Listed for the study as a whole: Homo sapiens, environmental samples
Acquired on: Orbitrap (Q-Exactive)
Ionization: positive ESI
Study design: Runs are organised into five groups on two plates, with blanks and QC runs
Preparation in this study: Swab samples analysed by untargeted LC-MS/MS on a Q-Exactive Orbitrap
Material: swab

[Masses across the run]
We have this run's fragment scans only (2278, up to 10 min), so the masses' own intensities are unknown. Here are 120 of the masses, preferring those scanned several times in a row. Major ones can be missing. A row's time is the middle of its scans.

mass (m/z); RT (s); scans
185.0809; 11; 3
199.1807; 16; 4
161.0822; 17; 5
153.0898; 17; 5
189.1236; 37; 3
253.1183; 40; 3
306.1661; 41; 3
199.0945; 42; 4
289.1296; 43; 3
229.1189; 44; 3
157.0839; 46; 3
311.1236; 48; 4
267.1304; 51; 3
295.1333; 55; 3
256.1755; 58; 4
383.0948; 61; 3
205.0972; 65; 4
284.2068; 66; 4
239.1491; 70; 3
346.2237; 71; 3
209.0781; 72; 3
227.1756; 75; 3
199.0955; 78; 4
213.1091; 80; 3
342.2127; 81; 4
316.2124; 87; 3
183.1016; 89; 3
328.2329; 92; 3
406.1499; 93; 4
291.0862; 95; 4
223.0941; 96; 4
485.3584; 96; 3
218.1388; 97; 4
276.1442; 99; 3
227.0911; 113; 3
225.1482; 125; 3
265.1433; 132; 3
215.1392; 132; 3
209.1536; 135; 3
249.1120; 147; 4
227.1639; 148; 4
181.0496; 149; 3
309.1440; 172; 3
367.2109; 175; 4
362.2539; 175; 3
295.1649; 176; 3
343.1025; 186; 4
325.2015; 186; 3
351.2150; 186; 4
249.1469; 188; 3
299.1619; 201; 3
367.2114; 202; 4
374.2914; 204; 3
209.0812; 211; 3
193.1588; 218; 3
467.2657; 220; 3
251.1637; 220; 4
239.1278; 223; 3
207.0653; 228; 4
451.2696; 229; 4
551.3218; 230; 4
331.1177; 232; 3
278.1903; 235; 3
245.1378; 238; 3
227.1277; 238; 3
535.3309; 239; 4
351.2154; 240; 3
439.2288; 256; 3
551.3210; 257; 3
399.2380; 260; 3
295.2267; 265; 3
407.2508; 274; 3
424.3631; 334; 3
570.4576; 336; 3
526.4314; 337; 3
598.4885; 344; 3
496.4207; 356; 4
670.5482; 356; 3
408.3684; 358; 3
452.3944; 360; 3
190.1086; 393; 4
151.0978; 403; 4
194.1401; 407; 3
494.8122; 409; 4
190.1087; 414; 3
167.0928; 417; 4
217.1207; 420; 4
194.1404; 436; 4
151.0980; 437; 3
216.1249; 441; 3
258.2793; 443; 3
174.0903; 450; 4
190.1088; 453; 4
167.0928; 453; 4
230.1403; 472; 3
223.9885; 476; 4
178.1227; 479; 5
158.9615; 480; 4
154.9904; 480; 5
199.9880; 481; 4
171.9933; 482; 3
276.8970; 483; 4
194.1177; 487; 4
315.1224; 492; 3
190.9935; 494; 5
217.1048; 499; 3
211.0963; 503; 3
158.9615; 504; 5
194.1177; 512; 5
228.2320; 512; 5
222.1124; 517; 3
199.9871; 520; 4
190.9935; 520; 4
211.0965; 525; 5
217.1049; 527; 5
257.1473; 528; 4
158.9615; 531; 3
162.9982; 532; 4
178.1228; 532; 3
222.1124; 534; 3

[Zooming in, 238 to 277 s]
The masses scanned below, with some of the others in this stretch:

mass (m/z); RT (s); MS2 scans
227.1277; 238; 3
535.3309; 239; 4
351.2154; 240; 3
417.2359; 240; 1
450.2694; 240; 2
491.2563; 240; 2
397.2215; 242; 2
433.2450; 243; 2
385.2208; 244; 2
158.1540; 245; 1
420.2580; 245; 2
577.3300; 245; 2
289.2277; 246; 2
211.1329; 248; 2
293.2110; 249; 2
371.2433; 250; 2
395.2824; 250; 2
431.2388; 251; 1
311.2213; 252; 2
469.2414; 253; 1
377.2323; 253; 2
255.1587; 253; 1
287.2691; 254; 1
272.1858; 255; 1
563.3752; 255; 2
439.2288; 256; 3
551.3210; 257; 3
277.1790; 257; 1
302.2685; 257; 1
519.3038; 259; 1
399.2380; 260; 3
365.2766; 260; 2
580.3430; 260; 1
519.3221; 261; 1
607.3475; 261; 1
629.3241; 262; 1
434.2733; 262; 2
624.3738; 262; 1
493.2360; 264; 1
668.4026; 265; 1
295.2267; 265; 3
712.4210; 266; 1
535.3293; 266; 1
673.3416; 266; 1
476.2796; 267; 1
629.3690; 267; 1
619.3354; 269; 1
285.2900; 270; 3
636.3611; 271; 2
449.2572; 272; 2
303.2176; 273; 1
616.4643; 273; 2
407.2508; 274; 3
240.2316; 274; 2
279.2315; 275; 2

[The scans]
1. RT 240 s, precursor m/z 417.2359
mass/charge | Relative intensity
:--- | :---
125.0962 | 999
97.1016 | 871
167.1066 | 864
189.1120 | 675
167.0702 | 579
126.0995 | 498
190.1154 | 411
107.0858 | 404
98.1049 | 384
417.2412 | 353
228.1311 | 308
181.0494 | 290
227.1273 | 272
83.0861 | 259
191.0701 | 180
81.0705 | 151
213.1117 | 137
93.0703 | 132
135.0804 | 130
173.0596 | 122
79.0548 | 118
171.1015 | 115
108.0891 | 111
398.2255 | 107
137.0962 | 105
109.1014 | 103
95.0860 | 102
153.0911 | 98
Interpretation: Small ions: 109.1014 C8H13+, 107.0858 C8H11+, 97.1016 C7H13+, 95.0860 C7H11+, 93.0703 C7H9+, 83.0861 C6H11+, 81.0705 C6H9+, 79.0548 C6H7+. No formula scored well. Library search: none.

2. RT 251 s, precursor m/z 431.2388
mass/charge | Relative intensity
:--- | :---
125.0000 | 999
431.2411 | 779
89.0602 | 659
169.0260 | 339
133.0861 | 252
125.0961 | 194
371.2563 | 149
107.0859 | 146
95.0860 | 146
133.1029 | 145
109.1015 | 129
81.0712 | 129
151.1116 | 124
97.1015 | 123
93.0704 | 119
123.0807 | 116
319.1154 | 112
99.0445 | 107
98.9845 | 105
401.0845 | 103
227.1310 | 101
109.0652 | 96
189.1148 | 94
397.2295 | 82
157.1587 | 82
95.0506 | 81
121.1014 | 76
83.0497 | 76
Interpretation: Small ions: 133.0861 C6H13O3+, 121.1014 C9H13+, 109.1015 C8H13+, 109.0652 C7H9O+, 107.0859 C8H11+, 99.0445 C5H7O2+, 97.1015 C7H13+, 95.0860 C7H11+, 93.0704 C7H9+, 89.0602 C4H9O2+, 83.0497 C5H7O+. Possible markers: 133.0861 (polyethylene glycol unit), 89.0602 (polyethylene glycol unit). No formula scored well. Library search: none.

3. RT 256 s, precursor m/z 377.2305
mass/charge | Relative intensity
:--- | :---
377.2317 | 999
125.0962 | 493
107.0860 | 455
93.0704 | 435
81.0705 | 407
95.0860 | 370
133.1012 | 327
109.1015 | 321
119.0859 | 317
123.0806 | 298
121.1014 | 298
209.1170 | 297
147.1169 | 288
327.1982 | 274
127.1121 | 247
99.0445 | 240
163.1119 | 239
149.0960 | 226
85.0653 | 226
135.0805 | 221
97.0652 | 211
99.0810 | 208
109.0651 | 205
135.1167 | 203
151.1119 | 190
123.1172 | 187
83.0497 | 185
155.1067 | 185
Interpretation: Best ion formula, uncertain: C22H33O5+. A better scan would help confirm this. Confidence 0.80.
Peak assignments:
m/z 377.2317 C22H33O5+ precursor
m/z 209.1170 C12H17O3+ (C10H16O2 lost)
m/z 163.1119 C11H15O+
m/z 155.1067 C9H15O2+
m/z 151.1119 C10H15O+
m/z 149.0960 C10H13O+
m/z 147.1169 C11H15+
m/z 135.1167 C10H15+
m/z 135.0805 C9H11O+
m/z 133.1012 C10H13+
m/z 127.1121 C8H15O+
m/z 123.1172 C9H15+
m/z 121.1014 C9H13+
m/z 119.0859 C9H11+
m/z 109.1015 C8H13+
m/z 109.0651 C7H9O+
m/z 107.0860 C8H11+
m/z 99.0810 C6H11O+
m/z 99.0445 C5H7O2+
m/z 97.0652 C6H9O+
m/z 95.0860 C7H11+
m/z 93.0704 C7H9+
m/z 85.0653 C5H9O+
m/z 83.0497 C5H7O+
m/z 81.0705 C6H9+

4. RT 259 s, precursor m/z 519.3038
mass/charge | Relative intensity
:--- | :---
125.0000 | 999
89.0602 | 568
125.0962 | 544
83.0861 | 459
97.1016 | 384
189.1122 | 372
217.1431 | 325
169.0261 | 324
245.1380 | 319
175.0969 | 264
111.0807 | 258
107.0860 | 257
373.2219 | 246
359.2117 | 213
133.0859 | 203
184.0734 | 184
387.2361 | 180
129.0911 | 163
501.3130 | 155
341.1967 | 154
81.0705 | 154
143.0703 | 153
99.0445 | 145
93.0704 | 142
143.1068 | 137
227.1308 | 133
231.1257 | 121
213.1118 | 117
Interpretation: Small ions: 111.0807 C7H11O+, 107.0860 C8H11+, 99.0445 C5H7O2+, 97.1016 C7H13+, 93.0704 C7H9+, 89.0602 C4H9O2+, 83.0861 C6H11+, 81.0705 C6H9+. Possible markers: 89.0602 (polyethylene glycol unit). No formula scored well. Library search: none.

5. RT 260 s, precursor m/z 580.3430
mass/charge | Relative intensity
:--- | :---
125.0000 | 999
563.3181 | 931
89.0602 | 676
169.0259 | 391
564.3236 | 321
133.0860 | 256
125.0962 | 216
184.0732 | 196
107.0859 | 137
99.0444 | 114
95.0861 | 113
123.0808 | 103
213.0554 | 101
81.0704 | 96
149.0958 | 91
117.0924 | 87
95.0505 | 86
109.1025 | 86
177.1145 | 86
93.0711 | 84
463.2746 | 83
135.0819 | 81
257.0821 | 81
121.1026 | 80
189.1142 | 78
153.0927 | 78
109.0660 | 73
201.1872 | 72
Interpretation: Neutral losses: NH3 to 563.3181. Small ions: 107.0859 C8H11+, 99.0444 C5H7O2+, 95.0861 C7H11+, 89.0602 C4H9O2+, 81.0704 C6H9+. Possible markers: 89.0602 (polyethylene glycol unit). No formula scored well. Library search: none.

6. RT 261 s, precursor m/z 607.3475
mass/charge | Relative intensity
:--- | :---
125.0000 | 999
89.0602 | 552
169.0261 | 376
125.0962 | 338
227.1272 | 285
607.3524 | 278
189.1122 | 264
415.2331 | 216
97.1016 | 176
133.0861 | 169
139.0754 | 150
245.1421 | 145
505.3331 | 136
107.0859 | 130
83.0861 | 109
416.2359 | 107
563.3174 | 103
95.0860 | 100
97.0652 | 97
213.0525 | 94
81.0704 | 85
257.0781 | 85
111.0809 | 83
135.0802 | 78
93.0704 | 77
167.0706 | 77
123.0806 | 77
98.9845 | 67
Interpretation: Small ions: 133.0861 C6H13O3+, 111.0809 C7H11O+, 107.0859 C8H11+, 97.1016 C7H13+, 97.0652 C6H9O+, 95.0860 C7H11+, 93.0704 C7H9+, 89.0602 C4H9O2+, 83.0861 C6H11+, 81.0704 C6H9+. Possible markers: 133.0861 (polyethylene glycol unit), 89.0602 (polyethylene glycol unit). No formula scored well. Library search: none.

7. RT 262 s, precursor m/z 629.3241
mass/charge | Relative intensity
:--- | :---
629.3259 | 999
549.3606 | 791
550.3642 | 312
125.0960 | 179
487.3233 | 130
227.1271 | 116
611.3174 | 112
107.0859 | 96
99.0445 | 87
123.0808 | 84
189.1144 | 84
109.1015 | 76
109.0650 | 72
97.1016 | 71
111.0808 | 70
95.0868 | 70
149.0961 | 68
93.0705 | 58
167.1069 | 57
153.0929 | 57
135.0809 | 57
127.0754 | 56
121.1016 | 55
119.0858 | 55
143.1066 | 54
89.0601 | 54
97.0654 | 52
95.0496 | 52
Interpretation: Neutral losses: HPO3 to 549.3606. Tentative formulas, best first: C35H50O8P+ 0.71. The first would be C35H49O8P as [M+H]+. Under C35H50O8P+: assigned product ions: 611.3174 C35H48O7P+, 549.3606 C35H49O5+, 487.3233 C33H43O3+, 227.1271 C12H19O4+, 167.1069 C10H15O2+, 149.0961 C10H13O+, 143.1066 C8H15O2+, 135.0809 C9H11O+, 127.0754 C7H11O2+, 121.1016 C9H13+, 119.0858 C9H11+, 111.0808 C7H11O+, 109.1015 C8H13+, 109.0650 C7H9O+, 107.0859 C8H11+, 99.0445 C5H7O2+, 97.1016 C7H13+, 97.0654 C6H9O+, 95.0496 C6H7O+, 93.0705 C7H9+. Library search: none.

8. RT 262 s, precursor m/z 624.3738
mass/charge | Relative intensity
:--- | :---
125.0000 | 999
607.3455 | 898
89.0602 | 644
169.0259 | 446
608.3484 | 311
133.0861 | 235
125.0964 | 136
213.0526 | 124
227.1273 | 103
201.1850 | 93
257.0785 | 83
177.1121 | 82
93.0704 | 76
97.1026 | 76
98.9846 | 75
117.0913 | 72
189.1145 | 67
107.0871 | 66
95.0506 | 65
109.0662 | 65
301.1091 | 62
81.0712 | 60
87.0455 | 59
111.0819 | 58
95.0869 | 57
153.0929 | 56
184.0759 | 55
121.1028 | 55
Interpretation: Small ions: 133.0861 C6H13O3+, 117.0913 C6H13O2+, 93.0704 C7H9+, 89.0602 C4H9O2+. Possible markers: 133.0861 (polyethylene glycol unit), 89.0602 (polyethylene glycol unit). Tentative formulas, best first: C31H55NNaO10+ 0.13. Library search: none.

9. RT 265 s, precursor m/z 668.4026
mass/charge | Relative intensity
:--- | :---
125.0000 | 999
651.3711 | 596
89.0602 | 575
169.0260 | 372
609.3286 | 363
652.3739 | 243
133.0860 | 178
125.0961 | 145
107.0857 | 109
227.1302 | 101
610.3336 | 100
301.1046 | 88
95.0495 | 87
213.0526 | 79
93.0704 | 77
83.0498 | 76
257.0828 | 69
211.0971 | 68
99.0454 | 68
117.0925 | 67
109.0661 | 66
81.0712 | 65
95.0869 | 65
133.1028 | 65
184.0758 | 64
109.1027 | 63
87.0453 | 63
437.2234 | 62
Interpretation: Neutral losses: C3H9N to 609.3286. Small ions: 107.0857 C8H11+, 95.0495 C6H7O+, 93.0704 C7H9+, 89.0602 C4H9O2+, 83.0498 C5H7O+. Possible markers: 89.0602 (polyethylene glycol unit). No formula scored well. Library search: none.

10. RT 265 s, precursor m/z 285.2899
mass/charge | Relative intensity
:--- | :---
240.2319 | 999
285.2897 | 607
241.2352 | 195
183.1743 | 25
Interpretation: [M+H]+ of C17H36N2O; probably N-[3-(Dimethylamino)propyl]dodecanamide, CCCCCCCCCCCC(=O)NCCCN(C)C or a near isomer. Confidence 0.90. Likely class: Fatty Acyls.
Peak assignments:
m/z 285.2897 C17H37N2O+ precursor
m/z 240.2319 C15H30NO+ (C2H7N lost)

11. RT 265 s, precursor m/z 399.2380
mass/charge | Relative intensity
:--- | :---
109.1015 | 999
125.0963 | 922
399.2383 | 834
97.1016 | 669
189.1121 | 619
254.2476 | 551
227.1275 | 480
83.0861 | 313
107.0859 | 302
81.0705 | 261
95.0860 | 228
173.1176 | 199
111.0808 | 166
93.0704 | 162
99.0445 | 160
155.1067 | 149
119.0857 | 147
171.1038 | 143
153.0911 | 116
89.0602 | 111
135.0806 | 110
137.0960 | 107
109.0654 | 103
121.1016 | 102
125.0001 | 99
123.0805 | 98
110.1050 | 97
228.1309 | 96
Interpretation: Ion C21H35O7+, likely [M+H]+ of C21H34O7; structure open. Confidence 0.71.
Peak assignments:
m/z 399.2383 C21H35O7+ precursor
m/z 227.1275 C12H19O4+ (C9H16O3 lost)
m/z 189.1121 C9H17O4+
m/z 173.1176 C9H17O3+
m/z 155.1067 C9H15O2+
m/z 153.0911 C9H13O2+
m/z 137.0960 C9H13O+
m/z 135.0806 C9H11O+
m/z 121.1016 C9H13+
m/z 119.0857 C9H11+
m/z 111.0808 C7H11O+
m/z 109.1015 C8H13+
m/z 109.0654 C7H9O+
m/z 107.0859 C8H11+
m/z 99.0445 C5H7O2+
m/z 97.1016 C7H13+
m/z 95.0860 C7H11+
m/z 93.0704 C7H9+
m/z 89.0602 C4H9O2+
m/z 83.0861 C6H11+
m/z 81.0705 C6H9+

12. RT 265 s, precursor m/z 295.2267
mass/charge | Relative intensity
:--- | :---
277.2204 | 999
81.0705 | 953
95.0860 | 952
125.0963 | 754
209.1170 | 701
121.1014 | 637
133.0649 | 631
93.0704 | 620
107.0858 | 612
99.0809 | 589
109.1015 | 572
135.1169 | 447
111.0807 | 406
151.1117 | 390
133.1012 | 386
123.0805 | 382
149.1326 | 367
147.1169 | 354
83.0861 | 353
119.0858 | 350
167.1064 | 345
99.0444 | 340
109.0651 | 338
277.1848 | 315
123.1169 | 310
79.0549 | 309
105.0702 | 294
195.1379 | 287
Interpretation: The ion is C18H31O3+. Confidence 1.00.
Peak assignments:
m/z 209.1170 C12H17O3+ (C6H14 lost)
m/z 195.1379 C12H19O2+ (C6H12O lost)
m/z 167.1064 C10H15O2+ (C8H16O lost)
m/z 151.1117 C10H15O+ (C8H16O2 lost)
m/z 149.1326 C11H17+ (C7H14O3 lost)
m/z 147.1169 C11H15+ (C7H16O3 lost)
m/z 135.1169 C10H15+ (C8H16O3 lost)
m/z 133.1012 C10H13+ (C8H18O3 lost)
m/z 133.0649 C9H9O+
m/z 123.1169 C9H15+ (C9H16O3 lost)
m/z 121.1014 C9H13+ (C9H18O3 lost)
m/z 119.0858 C9H11+ (C9H20O3 lost)
m/z 111.0807 C7H11O+ (C11H20O2 lost)
m/z 109.1015 C8H13+ (C10H18O3 lost)
m/z 109.0651 C7H9O+ (C11H22O2 lost)
m/z 107.0858 C8H11+ (C10H20O3 lost)
m/z 105.0702 C8H9+ (C10H22O3 lost)
m/z 99.0809 C6H11O+ (C12H20O2 lost)
m/z 99.0444 C5H7O2+ (C13H24O lost)
m/z 95.0860 C7H11+
m/z 93.0704 C7H9+
m/z 83.0861 C6H11+
m/z 81.0705 C6H9+
m/z 79.0549 C6H7+

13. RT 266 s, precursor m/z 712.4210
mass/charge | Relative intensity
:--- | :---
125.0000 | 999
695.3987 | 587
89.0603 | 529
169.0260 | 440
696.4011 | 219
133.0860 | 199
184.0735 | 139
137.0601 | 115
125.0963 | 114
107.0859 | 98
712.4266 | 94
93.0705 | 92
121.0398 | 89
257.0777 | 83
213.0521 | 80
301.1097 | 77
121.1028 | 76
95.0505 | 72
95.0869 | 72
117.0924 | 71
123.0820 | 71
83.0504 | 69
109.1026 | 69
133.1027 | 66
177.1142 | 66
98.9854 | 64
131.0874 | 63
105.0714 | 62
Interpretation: Small ions: 107.0859 C8H11+, 93.0705 C7H9+, 89.0603 C4H9O2+. Possible markers: 89.0603 (polyethylene glycol unit). No formula scored well. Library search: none.

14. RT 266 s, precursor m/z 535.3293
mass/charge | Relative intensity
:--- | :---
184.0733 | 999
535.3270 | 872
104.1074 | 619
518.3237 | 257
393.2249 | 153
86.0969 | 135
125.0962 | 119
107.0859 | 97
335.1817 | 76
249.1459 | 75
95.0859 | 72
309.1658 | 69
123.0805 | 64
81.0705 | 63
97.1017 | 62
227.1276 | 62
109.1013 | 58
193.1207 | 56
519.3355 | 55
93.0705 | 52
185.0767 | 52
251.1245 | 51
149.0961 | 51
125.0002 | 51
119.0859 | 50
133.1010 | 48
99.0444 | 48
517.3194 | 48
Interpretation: Small ions: 109.1013 C8H13+, 107.0859 C8H11+, 104.1074 C5H14NO+, 97.1017 C7H13+, 95.0859 C7H11+, 93.0705 C7H9+, 86.0969 C5H12N+, 81.0705 C6H9+. Possible markers: 104.1074 (choline). No formula scored well. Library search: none.

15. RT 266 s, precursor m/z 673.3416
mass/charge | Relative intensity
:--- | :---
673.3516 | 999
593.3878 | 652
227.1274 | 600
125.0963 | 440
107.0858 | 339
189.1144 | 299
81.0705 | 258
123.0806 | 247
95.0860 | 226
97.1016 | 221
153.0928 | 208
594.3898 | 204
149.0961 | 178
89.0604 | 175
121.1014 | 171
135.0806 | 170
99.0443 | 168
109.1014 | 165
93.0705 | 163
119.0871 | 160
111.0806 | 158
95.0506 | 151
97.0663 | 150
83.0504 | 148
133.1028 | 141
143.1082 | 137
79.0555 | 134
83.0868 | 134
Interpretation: Neutral losses: SO3 to 593.3878. Small ions: 135.0806 C9H11O+, 121.1014 C9H13+, 111.0806 C7H11O+, 109.1014 C8H13+, 107.0858 C8H11+, 99.0443 C5H7O2+, 97.1016 C7H13+, 95.0860 C7H11+, 93.0705 C7H9+, 89.0604 C4H9O2+, 81.0705 C6H9+. Possible markers: 89.0604 (polyethylene glycol unit). No formula scored well. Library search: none.

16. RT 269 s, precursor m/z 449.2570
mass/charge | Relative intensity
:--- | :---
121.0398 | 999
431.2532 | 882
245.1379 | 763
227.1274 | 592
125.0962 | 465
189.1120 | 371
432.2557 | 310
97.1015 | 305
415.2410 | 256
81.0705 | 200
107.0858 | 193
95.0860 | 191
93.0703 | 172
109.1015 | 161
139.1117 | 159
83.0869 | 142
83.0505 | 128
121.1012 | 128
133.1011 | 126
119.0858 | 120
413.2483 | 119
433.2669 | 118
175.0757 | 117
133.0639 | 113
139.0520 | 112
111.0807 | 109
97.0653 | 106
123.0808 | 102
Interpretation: Small ions: 133.1011 C10H13+, 121.1012 C9H13+, 119.0858 C9H11+, 111.0807 C7H11O+, 109.1015 C8H13+, 107.0858 C8H11+, 97.1015 C7H13+, 97.0653 C6H9O+, 95.0860 C7H11+, 93.0703 C7H9+, 81.0705 C6H9+. No formula scored well. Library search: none.

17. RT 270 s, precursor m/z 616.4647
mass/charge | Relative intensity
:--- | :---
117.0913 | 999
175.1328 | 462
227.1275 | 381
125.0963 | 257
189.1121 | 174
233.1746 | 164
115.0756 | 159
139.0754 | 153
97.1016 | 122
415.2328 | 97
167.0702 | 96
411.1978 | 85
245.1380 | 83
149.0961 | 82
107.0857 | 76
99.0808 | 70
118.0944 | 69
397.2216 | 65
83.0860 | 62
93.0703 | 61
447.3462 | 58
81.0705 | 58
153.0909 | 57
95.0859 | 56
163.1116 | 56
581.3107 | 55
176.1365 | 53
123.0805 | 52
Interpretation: [M+NH4]+ of C30H62O11; probably PPG (10), CC(O)COC(C)COC(C)COC(C)COC(C)COC(C)COC(C)COC(C)COC(C)COC(C)CO or a near isomer. Confidence 0.82. Likely class: Organooxygen compounds. A better scan would help confirm this.
Peak assignments:
m/z 245.1380 C12H21O5+
m/z 233.1746 C12H25O4+
m/z 227.1275 C12H19O4+
m/z 189.1121 C9H17O4+
m/z 175.1328 C9H19O3+
m/z 167.0702 C9H11O3+
m/z 163.1116 C11H15O+
m/z 153.0909 C9H13O2+
m/z 149.0961 C10H13O+
m/z 139.0754 C8H11O2+
m/z 117.0913 C6H13O2+
m/z 115.0756 C6H11O2+
m/z 107.0857 C8H11+
m/z 99.0808 C6H11O+
m/z 97.1016 C7H13+
m/z 95.0859 C7H11+
m/z 93.0703 C7H9+
m/z 83.0860 C6H11+
m/z 81.0705 C6H9+
Structure candidates for C30H62O11 [M+NH4]+, most likely first:
PPG (10), CC(O)COC(C)COC(C)COC(C)COC(C)COC(C)COC(C)COC(C)COC(C)COC(C)CO 38%
CC(O)COC(C)COC(C)COC(C)COC(C)COCC(C)OCC(C)OCC(C)OCC(C)OCC(C)O 4%
not listed 58%

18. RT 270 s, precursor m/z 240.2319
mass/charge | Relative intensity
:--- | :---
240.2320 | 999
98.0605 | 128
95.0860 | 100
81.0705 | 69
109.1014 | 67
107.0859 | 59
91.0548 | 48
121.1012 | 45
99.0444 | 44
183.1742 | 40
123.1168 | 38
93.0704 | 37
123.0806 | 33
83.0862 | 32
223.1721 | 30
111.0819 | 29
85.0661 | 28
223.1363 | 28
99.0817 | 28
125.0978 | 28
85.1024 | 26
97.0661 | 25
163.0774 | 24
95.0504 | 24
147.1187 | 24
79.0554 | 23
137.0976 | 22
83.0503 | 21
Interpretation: Best ion formula, uncertain: C15H30NO+. May be an in-source fragment. Confidence 0.77.
Peak assignments:
m/z 240.2320 C15H30NO+ precursor
m/z 183.1742 C12H23O+ (C3H7N lost)
m/z 123.1168 C9H15+ (C6H15NO lost)
m/z 121.1012 C9H13+
m/z 109.1014 C8H13+ (C7H17NO lost)
m/z 107.0859 C8H11+
m/z 98.0605 C5H8NO+ (C10H22 lost)
m/z 95.0860 C7H11+ (C8H19NO lost)
m/z 93.0704 C7H9+
m/z 91.0548 C7H7+
m/z 83.0862 C6H11+ (C9H19NO lost)
m/z 81.0705 C6H9+ (C9H21NO lost)

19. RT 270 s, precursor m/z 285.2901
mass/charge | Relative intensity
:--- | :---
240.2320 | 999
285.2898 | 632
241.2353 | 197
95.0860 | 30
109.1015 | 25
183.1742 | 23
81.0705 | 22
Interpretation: [M+H]+ of C17H36N2O; probably N-[3-(Dimethylamino)propyl]dodecanamide, CCCCCCCCCCCC(=O)NCCCN(C)C or a near isomer. Confidence 0.90. Likely class: Fatty Acyls.
Peak assignments:
m/z 285.2898 C17H37N2O+ precursor
m/z 240.2320 C15H30NO+ (C2H7N lost)

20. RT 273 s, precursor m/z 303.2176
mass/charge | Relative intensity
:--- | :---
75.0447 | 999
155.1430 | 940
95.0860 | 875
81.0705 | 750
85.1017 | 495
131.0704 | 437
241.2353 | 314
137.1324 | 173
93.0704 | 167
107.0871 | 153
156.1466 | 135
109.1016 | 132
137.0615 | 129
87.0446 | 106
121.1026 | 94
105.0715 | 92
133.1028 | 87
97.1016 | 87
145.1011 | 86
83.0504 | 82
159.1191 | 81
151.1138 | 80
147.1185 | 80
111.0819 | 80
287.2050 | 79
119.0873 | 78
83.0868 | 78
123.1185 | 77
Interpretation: Best ion formula, uncertain: C16H31O5+. Confidence 0.63.
Peak assignments:
m/z 155.1430 C10H19O+ (C6H12O4 lost)
m/z 145.1011 C11H13+
m/z 137.1324 C10H17+ (C6H14O5 lost)
m/z 131.0704 C6H11O3+ (C10H20O2 lost)
m/z 109.1016 C8H13+ (C8H18O5 lost)
m/z 97.1016 C7H13+
m/z 95.0860 C7H11+
m/z 93.0704 C7H9+
m/z 87.0446 C4H7O2+
m/z 85.1017 C6H13+
m/z 81.0705 C6H9+
m/z 75.0447 C3H7O2+

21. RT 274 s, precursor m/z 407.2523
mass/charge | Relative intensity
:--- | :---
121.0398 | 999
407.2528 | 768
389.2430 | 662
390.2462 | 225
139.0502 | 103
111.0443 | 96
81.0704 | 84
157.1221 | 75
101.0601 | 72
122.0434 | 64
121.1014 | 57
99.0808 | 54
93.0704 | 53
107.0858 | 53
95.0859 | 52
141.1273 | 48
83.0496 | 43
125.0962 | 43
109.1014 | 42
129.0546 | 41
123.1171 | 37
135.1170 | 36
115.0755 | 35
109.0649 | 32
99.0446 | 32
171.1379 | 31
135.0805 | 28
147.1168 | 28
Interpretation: Neutral losses: H2O to 389.2430. Tentative formulas, best first: C22H35N2O5+ 0.62. The first would be C22H34N2O5 as [M+H]+. Under C22H35N2O5+: peaks explained: 389.2430 C22H33N2O4+, 157.1221 C9H17O2+, 141.1273 C9H17O+, 139.0502 C6H7N2O2+, 129.0546 C6H9O3+, 121.1014 C9H13+, 121.0398 C6H5N2O+, 111.0443 C6H7O2+, 109.1014 C8H13+, 107.0858 C8H11+, 101.0601 C5H9O2+, 99.0808 C6H11O+, 95.0859 C7H11+, 93.0704 C7H9+, 83.0496 C5H7O+, 81.0704 C6H9+. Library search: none.

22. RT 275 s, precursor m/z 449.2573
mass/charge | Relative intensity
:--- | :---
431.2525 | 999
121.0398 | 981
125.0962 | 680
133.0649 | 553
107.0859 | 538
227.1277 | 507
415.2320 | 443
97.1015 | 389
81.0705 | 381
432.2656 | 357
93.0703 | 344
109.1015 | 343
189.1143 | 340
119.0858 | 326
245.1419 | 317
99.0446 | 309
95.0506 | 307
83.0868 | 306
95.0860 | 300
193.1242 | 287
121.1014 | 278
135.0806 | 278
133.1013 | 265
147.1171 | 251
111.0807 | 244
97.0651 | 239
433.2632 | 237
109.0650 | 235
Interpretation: Small ions: 147.1171 C11H15+, 133.1013 C10H13+, 121.1014 C9H13+, 119.0858 C9H11+, 111.0807 C7H11O+, 109.1015 C8H13+, 109.0650 C7H9O+, 107.0859 C8H11+, 99.0446 C5H7O2+, 97.1015 C7H13+, 97.0651 C6H9O+, 95.0860 C7H11+, 93.0703 C7H9+, 81.0705 C6H9+. No formula scored well. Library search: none.

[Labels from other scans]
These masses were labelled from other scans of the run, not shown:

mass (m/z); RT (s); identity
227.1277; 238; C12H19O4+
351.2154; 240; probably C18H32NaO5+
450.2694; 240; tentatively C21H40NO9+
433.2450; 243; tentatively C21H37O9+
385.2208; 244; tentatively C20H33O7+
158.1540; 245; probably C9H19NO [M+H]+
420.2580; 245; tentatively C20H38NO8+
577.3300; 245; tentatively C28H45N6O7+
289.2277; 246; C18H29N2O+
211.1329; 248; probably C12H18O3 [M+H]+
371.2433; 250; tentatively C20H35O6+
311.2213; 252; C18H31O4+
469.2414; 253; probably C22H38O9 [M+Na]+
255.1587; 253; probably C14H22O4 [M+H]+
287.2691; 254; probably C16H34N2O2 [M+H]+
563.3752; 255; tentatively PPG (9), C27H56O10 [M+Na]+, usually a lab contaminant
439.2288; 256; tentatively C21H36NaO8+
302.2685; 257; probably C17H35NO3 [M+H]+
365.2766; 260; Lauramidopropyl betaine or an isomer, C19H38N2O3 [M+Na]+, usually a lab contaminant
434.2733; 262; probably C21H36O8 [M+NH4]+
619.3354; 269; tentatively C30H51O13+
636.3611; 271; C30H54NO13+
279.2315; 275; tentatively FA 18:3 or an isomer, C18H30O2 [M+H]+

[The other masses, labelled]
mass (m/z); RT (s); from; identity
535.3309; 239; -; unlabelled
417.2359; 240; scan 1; unlabelled
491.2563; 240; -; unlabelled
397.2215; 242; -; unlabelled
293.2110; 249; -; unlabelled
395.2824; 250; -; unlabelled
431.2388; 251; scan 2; unlabelled
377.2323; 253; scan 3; tentatively C22H33O5+
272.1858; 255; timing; probably [M+NH4]+ of the molecule that gives 255.1587 (C14H22O4)
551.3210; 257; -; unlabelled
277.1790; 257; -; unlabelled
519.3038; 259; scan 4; unlabelled
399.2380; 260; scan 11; probably C21H34O7 [M+H]+
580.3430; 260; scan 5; unlabelled
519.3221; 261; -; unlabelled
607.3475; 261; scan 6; unlabelled
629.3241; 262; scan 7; unlabelled
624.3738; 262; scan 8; unlabelled
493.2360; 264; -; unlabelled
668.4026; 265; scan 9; unlabelled
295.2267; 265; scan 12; C18H31O3+
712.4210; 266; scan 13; unlabelled
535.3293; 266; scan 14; unlabelled
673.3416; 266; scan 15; unlabelled
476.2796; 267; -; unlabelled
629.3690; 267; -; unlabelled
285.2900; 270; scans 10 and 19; likely N-[3-(Dimethylamino)propyl]dodecanamide or an isomer, C17H36N2O [M+H]+, usually a lab contaminant
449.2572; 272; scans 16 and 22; unlabelled
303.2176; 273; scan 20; tentatively C16H31O5+
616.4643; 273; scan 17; likely PPG (10) or an isomer, C30H62O11 [M+NH4]+, usually a lab contaminant
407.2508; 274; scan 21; unlabelled
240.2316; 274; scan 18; tentatively C15H30NO+

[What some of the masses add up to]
- At 253 s, 2 masses probably come from one molecule, C14H22O4: 255.1587 [M+H]+ and 272.1858 [M+NH4]+.